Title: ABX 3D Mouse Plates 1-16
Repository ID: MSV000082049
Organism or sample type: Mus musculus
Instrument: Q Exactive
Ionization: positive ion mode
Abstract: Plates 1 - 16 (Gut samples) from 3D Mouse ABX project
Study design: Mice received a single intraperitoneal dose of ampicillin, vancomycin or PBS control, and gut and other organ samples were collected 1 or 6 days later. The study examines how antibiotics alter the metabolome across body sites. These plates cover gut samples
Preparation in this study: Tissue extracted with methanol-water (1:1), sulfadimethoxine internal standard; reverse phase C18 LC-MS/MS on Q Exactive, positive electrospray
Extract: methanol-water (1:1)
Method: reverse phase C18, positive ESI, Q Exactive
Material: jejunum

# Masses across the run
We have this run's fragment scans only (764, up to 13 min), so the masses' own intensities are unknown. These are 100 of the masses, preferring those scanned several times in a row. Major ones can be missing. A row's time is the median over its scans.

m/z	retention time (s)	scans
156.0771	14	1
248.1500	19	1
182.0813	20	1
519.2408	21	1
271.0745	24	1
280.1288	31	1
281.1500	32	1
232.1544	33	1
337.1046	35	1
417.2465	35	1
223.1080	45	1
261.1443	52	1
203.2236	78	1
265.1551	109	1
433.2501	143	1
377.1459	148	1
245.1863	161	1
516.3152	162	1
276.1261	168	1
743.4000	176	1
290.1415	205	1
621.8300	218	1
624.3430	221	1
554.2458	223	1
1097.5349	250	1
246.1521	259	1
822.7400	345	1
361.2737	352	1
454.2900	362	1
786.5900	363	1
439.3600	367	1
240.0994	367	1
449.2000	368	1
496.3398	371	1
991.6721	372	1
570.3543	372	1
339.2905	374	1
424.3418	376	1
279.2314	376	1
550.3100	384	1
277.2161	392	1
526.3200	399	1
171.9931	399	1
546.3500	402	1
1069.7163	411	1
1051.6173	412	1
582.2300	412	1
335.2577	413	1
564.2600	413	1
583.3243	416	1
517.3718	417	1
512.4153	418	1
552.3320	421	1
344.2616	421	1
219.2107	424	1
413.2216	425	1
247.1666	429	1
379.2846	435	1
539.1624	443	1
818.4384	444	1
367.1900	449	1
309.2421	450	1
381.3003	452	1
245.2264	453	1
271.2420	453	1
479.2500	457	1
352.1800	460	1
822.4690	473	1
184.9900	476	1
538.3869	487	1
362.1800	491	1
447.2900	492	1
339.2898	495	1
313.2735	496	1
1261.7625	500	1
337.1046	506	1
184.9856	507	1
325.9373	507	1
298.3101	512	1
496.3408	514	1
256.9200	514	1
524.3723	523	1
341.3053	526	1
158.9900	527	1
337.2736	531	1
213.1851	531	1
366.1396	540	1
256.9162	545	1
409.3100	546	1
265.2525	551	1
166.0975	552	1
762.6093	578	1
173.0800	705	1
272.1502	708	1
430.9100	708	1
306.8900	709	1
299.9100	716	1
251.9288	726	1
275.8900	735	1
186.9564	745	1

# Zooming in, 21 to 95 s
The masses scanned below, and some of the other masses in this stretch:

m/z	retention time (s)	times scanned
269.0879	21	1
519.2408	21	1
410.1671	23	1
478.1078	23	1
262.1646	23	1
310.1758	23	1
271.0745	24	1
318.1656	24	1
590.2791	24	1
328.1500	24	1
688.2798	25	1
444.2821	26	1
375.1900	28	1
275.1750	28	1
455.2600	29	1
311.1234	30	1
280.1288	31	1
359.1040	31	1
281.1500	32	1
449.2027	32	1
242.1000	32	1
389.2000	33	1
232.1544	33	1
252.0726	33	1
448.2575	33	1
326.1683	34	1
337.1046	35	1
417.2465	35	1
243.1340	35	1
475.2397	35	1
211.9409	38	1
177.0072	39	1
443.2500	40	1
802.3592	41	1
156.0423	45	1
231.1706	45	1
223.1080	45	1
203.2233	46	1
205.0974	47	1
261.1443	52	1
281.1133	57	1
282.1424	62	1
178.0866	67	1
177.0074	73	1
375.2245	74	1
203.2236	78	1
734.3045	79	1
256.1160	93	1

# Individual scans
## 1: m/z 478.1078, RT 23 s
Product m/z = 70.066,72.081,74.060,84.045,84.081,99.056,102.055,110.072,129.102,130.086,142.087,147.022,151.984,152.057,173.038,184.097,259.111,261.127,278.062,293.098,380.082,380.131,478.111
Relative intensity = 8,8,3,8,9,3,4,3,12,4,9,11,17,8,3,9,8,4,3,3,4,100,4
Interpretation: Mass differences fit H3PO4 to 380.131. By mass alone: 142.087 C7H12NO2+, 84.081 C5H10N+, 84.045 C4H6NO+, 72.081 C4H10N+, 70.066 C4H8N+. Formula: undetermined. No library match.

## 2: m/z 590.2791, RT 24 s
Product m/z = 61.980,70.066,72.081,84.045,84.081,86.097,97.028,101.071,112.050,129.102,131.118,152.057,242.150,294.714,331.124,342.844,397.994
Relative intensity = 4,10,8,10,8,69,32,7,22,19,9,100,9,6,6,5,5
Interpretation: By mass alone: 131.118 C6H15N2O+, 129.102 C6H13N2O+, 112.050 C4H6N3O+, 101.071 C4H9N2O+, 97.028 C5H5O2+, 86.097 C5H12N+, 84.081 C5H10N+, 84.045 C4H6NO+, 72.081 C4H10N+, 70.066 C4H8N+. Formula: undetermined. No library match.

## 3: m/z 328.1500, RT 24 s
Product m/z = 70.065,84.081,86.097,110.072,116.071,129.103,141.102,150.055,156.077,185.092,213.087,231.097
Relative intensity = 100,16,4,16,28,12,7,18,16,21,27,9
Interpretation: Tentatively Pro-Asp-Pro, O=C(O)CC(NC(=O)C1CCCN1)C(=O)N1CCCC1C(=O)O or a related isomer (C14H21N3O6, [M+H]+). Estimated probability 0.60.
Assigned peaks: 231.097: C9H15N2O5+; 213.087: C9H13N2O4+; 185.092: C8H13N2O3+; 156.077: C6H10N3O2+; 150.055: C8H8NO2+; 141.102: C7H13N2O+; 129.103: C6H13N2O+; 116.071: C5H10NO2+; 110.072: C5H8N3+; 86.097: C5H12N+; 84.081: C5H10N+; 70.065: C4H8N+

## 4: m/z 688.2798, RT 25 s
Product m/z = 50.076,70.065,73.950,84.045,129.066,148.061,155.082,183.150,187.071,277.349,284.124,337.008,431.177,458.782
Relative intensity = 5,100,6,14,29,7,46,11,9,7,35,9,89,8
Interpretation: By mass alone: 155.082 C7H11N2O2+, 129.066 C5H9N2O2+, 84.045 C4H6NO+, 70.065 C4H8N+. Formula: undetermined. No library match.

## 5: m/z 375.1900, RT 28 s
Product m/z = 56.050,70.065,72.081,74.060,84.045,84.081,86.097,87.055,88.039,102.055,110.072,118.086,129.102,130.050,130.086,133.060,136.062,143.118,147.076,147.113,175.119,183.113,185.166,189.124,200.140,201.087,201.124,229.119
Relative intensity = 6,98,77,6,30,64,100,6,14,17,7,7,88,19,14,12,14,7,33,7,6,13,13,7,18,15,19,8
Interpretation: By mass alone: 147.113 C6H15N2O2+, 147.076 C5H11N2O3+, 143.118 C7H15N2O+, 136.062 C5H6N5+, 130.086 C6H12NO2+, 130.050 C5H8NO3+, 129.102 C6H13N2O+, 118.086 C5H12NO2+, 102.055 C4H8NO2+, 88.039 C3H6NO2+, 87.055 C3H7N2O+, 86.097 C5H12N+, 84.081 C5H10N+, 84.045 C4H6NO+, 74.060 C3H8NO+, 72.081 C4H10N+, 70.065 C4H8N+, 56.050 C3H6N+. Formula: undetermined. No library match.

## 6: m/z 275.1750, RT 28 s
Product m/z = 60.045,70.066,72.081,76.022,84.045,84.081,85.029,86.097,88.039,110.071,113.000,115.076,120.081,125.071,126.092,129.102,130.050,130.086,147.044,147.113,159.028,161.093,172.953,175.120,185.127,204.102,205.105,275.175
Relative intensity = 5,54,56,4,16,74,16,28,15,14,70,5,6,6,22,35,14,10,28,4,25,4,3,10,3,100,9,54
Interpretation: Best ion formula, uncertain: C16H23N2O2+. Possibly formed in the source. Estimated probability 0.75.
Assigned peaks: 275.175: C16H23N2O2+ (precursor); 204.102: C12H14NO2+; 147.113: C6H15N2O2+; 147.044: C9H7O2+; 130.086: C6H12NO2+; 129.102: C6H13N2O+; 126.092: C7H12NO+; 125.071: C6H9N2O+; 120.081: C8H10N+; 115.076: C6H11O2+; 88.039: C3H6NO2+; 86.097: C5H12N+; 85.029: C4H5O2+; 84.081: C5H10N+; 84.045: C4H6NO+; 72.081: C4H10N+; 70.066: C4H8N+; 60.045: C2H6NO+

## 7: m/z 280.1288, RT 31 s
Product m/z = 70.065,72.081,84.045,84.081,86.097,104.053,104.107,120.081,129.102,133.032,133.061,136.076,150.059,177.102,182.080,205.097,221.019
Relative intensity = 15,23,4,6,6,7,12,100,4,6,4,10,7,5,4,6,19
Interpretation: Likely Phe-Gly-Gly, NC(Cc1ccccc1)C(=O)NCC(=O)NCC(=O)O or a close isomer (C13H17N3O4, [M+H]+). Estimated probability 0.76.
Assigned peaks: 205.097: C11H13N2O2+; 177.102: C10H13N2O+; 136.076: C8H10NO+; 120.081: C8H10N+; 104.107: C5H14NO+; 86.097: C5H12N+; 84.081: C5H10N+; 84.045: C4H6NO+; 72.081: C4H10N+; 70.065: C4H8N+

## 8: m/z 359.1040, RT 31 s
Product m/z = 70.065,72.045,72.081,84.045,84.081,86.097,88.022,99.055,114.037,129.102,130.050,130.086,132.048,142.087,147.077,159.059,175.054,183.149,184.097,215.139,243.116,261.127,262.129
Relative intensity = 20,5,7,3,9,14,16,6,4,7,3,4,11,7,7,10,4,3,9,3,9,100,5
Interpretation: [M+H]+ of C11H23N2O7PS, probably Phosphopantetheine, CC(C)(COP(=O)(O)O)C(O)C(=O)NCCC(=O)NCCS. Estimated probability 0.77.
Assigned peaks: 261.127: C11H21N2O3S+; 184.097: C9H14NO3+; 175.054: C6H11N2O2S+; 159.059: C6H11N2OS+; 147.077: C5H11N2O3+; 142.087: C7H12NO2+; 132.048: C5H10NOS+; 129.102: C6H13N2O+; 99.055: C4H7N2O+; 88.022: C3H6NS+; 86.097: C5H12N+; 84.081: C5H10N+; 72.081: C4H10N+; 72.045: C3H6NO+; 70.065: C4H8N+
Ranked candidates for C11H23N2O7PS [M+H]+: Phosphopantetheine, CC(C)(COP(=O)(O)O)C(O)C(=O)NCCC(=O)NCCS 77%; something else 23%

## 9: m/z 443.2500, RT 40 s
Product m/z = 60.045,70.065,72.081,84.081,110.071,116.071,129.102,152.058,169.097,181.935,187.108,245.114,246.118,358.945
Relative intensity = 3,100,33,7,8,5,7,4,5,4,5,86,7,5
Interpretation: C20H35N4O7+; most likely C20H34N4O7 as [M+H]+. No structure assigned. Estimated probability 0.95. Class: Polypeptides.
Assigned peaks: 245.114: C10H17N2O5+; 187.108: C8H15N2O3+; 169.097: C8H13N2O2+; 129.102: C6H13N2O+; 116.071: C5H10NO2+; 110.071: C5H8N3+; 84.081: C5H10N+; 72.081: C4H10N+; 70.065: C4H8N+
Ranked candidates for C20H34N4O7 [M+H]+: CC(C)C(N)C(=O)NC(C(=O)N1CCCC1C(=O)NC(CCC(=O)O)C(=O)O)C(C)C (in silico) 14%; something else 86%

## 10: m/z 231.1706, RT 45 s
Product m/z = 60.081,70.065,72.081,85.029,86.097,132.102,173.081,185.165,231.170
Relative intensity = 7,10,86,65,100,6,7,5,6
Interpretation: Level 3: C11H22N2O3 | [M+H]+ | ValylIsoleucine or isomer | CCC(C)C(NC(=O)C(N)C(C)C)C(=O)O Could also be Leucylvaline (CC(C)CC(N)C(=O)NC(C(=O)O)C(C)C).
Assigned peaks: 231.170: C11H23N2O3+ (precursor); 185.165: C10H21N2O+; 132.102: C6H14NO2+; 86.097: C5H12N+; 72.081: C4H10N+; 70.065: C4H8N+

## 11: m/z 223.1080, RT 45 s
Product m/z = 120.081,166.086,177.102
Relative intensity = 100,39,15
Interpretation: Glycyl-phenylalanine, NCC(=O)NC(Cc1ccccc1)C(=O)O or a close isomer (C11H14N2O3, [M+H]+). Estimated probability 0.93. Class: Carboxylic acids and derivatives.
Assigned peaks: 177.102: C10H13N2O+; 166.086: C9H12NO2+; 120.081: C8H10N+

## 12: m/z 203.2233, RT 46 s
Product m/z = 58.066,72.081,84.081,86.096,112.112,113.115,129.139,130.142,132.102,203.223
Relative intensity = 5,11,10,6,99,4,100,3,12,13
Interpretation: [M+H]+, C10H26N4, NCCCNCCCCNCCCN, Spermine [level 2].
Assigned peaks: 203.223: C10H27N4+ (precursor); 129.139: C7H17N2+; 84.081: C5H10N+; 72.081: C4H10N+; 58.066: C3H8N+

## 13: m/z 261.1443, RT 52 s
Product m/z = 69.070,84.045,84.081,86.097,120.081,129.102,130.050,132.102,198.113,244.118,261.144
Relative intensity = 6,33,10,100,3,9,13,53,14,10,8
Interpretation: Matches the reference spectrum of gamma-Glutamylleucine. Formula C11H20N2O5, ion [M+H]+, structure CC(C)CC(N=C(O)CCC(N)C(=O)O)C(=O)O. Stereochemistry is not determined. Class: Organic acids and derivatives > Carboxylic acids and derivatives.
Assigned peaks: 261.144: C11H21N2O5+ (precursor); 244.118: C11H18NO5+; 198.113: C10H16NO3+; 132.102: C6H14NO2+; 130.050: C5H8NO3+; 86.097: C5H12N+; 84.045: C4H6NO+

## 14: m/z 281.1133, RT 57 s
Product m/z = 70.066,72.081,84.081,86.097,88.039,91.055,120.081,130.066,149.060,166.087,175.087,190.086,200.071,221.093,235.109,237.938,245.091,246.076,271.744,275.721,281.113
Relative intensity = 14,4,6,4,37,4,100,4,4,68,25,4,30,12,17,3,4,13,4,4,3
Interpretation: Level 2: Asp-Phe | C13H16N2O5 | [M+H]+ | NC(CC(=O)O)C(O)=NC(Cc1ccccc1)C(=O)O A positional isomer or stereoisomer could give the same spectrum. Belongs to Organic acids and derivatives > Carboxylic acids and derivatives.
Assigned peaks: 281.113: C13H17N2O5+ (precursor); 246.076: C13H12NO4+; 235.109: C12H15N2O3+; 221.093: C11H13N2O3+; 200.071: C12H10NO2+; 190.086: C11H12NO2+; 175.087: C10H11N2O+; 166.087: C9H12NO2+; 149.060: C9H9O2+; 130.066: C9H8N+; 120.081: C8H10N+ phenylalanine immonium; 91.055: C7H7+ benzyl/tropylium; 88.039: C3H6NO2+

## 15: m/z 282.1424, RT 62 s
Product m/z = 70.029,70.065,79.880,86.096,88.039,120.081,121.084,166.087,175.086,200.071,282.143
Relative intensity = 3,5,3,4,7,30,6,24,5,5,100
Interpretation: C11H21N3NaO4+; most likely C11H21N3O4 as [M+Na]+. No structure assigned. Estimated probability 0.91. Class: Carboxylic acids and derivatives. Another ion of the same compound would help confirm this.
Assigned peaks: 282.143: C11H21N3NaO4+ (precursor); 175.086: C10H11N2O+; 166.087: C9H12NO2+; 120.081: C8H10N+; 88.039: C3H6NO2+; 86.096: C5H12N+; 70.065: C4H8N+; 70.029: C3H4NO+

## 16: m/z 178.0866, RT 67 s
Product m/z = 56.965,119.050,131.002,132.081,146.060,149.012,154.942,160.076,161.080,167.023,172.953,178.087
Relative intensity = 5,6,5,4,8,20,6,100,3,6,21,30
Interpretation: [M+H]+ of C10H11NO2, probably 5-Hydroxytryptophol, OCCc1c[nH]c2ccc(O)cc12. Estimated probability 0.72.
Assigned peaks: 178.087: C10H12NO2+ (precursor); 160.076: C10H10NO+; 146.060: C9H8NO+; 132.081: C9H10N+; 119.050: C8H7O+
Ranked candidates for C10H11NO2 [M+H]+: 5-Hydroxytryptophol, OCCc1c[nH]c2ccc(O)cc12 72%; something else 28%

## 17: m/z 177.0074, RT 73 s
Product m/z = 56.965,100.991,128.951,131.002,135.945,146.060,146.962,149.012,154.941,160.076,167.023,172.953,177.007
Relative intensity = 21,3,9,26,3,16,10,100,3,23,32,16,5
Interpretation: Reads as metal adduct ion. Estimated probability 0.88.

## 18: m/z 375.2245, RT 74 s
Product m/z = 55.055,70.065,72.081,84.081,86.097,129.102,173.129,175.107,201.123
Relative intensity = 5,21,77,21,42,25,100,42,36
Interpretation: C16H31N4O6+; most likely C16H30N4O6 as [M+H]+. No structure assigned. Estimated probability 0.99.
Assigned peaks: 201.123: C9H17N2O3+; 175.107: C7H15N2O3+; 173.129: C8H17N2O2+; 129.102: C6H13N2O+; 86.097: C5H12N+; 84.081: C5H10N+; 72.081: C4H10N+; 70.065: C4H8N+; 55.055: C4H7+
Ranked candidates for C16H30N4O6 [M+H]+: CCC(C)C(NC(=O)C(N)CO)C(=O)NC(C(=O)NCC(=O)O)C(C)C (in silico) 7%; CC(C)CC(NC(=O)C(N)CO)C(=O)NC(C(=O)NCC(=O)O)C(C)C (in silico) 5%; something else 88%

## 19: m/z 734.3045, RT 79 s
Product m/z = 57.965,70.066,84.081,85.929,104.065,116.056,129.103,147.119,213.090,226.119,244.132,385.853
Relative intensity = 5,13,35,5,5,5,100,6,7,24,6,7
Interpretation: Composition C29H48N7O13S+; not identified further. Estimated probability 0.95. Class: Polypeptides.
Assigned peaks: 244.132: C11H14N7+; 226.119: C10H16N3O3+; 129.103: C6H13N2O+; 84.081: C5H10N+; 70.066: C4H8N+

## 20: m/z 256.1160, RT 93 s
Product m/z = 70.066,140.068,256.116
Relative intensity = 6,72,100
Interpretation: C10H19NNaO5+; most likely C10H19NO5 as [M+Na]+. No structure assigned. A better scan would help confirm this. Estimated probability 0.74.
Assigned peaks: 256.116: C10H19NNaO5+ (precursor); 140.068: C5H11NNaO2+; 70.066: C4H8N+

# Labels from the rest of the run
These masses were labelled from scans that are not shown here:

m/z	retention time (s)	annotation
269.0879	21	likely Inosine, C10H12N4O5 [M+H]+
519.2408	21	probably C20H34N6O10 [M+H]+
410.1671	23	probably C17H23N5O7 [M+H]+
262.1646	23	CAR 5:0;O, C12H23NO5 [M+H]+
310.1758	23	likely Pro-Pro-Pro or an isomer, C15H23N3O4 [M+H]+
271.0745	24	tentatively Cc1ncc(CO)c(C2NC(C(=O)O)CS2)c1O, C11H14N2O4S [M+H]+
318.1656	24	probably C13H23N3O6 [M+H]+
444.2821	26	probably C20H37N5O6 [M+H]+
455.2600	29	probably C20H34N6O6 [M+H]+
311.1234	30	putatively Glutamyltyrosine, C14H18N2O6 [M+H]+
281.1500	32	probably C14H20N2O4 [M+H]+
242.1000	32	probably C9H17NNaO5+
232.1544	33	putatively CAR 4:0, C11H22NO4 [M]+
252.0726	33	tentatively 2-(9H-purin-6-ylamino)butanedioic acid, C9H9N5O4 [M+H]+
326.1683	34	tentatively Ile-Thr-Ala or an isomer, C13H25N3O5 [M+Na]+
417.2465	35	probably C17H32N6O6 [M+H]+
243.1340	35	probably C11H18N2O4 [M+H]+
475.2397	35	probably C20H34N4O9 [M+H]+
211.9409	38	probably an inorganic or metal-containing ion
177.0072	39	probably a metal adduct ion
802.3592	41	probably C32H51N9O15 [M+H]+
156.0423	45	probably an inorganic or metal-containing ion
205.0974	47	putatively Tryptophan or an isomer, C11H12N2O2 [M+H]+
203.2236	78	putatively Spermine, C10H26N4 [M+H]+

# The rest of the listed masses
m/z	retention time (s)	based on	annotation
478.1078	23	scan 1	unknown
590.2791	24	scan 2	unknown
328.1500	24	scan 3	tentatively Pro-Asp-Pro or an isomer, C14H21N3O6 [M+H]+
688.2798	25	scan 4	unknown
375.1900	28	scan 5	unknown
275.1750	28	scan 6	tentatively C16H23N2O2+
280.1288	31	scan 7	likely Phe-Gly-Gly or an isomer, C13H17N3O4 [M+H]+
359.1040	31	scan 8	likely Phosphopantetheine, C11H23N2O7PS [M+H]+
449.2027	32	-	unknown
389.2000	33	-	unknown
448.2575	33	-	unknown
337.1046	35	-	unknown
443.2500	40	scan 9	probably C20H34N4O7 [M+H]+
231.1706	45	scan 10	tentatively ValylIsoleucine or an isomer, C11H22N2O3 [M+H]+
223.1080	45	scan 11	Glycyl-phenylalanine or an isomer, C11H14N2O3 [M+H]+
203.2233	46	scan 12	putatively Spermine, C10H26N4 [M+H]+
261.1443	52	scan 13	putatively gamma-Glutamylleucine or an isomer, C11H20N2O5 [M+H]+
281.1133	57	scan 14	putatively Asp-Phe, C13H16N2O5 [M+H]+
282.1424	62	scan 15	probably C11H21N3O4 [M+Na]+
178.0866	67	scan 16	likely 5-Hydroxytryptophol, C10H11NO2 [M+H]+
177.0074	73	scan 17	probably a metal adduct ion
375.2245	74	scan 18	probably C16H30N4O6 [M+H]+
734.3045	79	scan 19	C29H48N7O13S+
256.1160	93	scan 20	probably C10H19NO5 [M+Na]+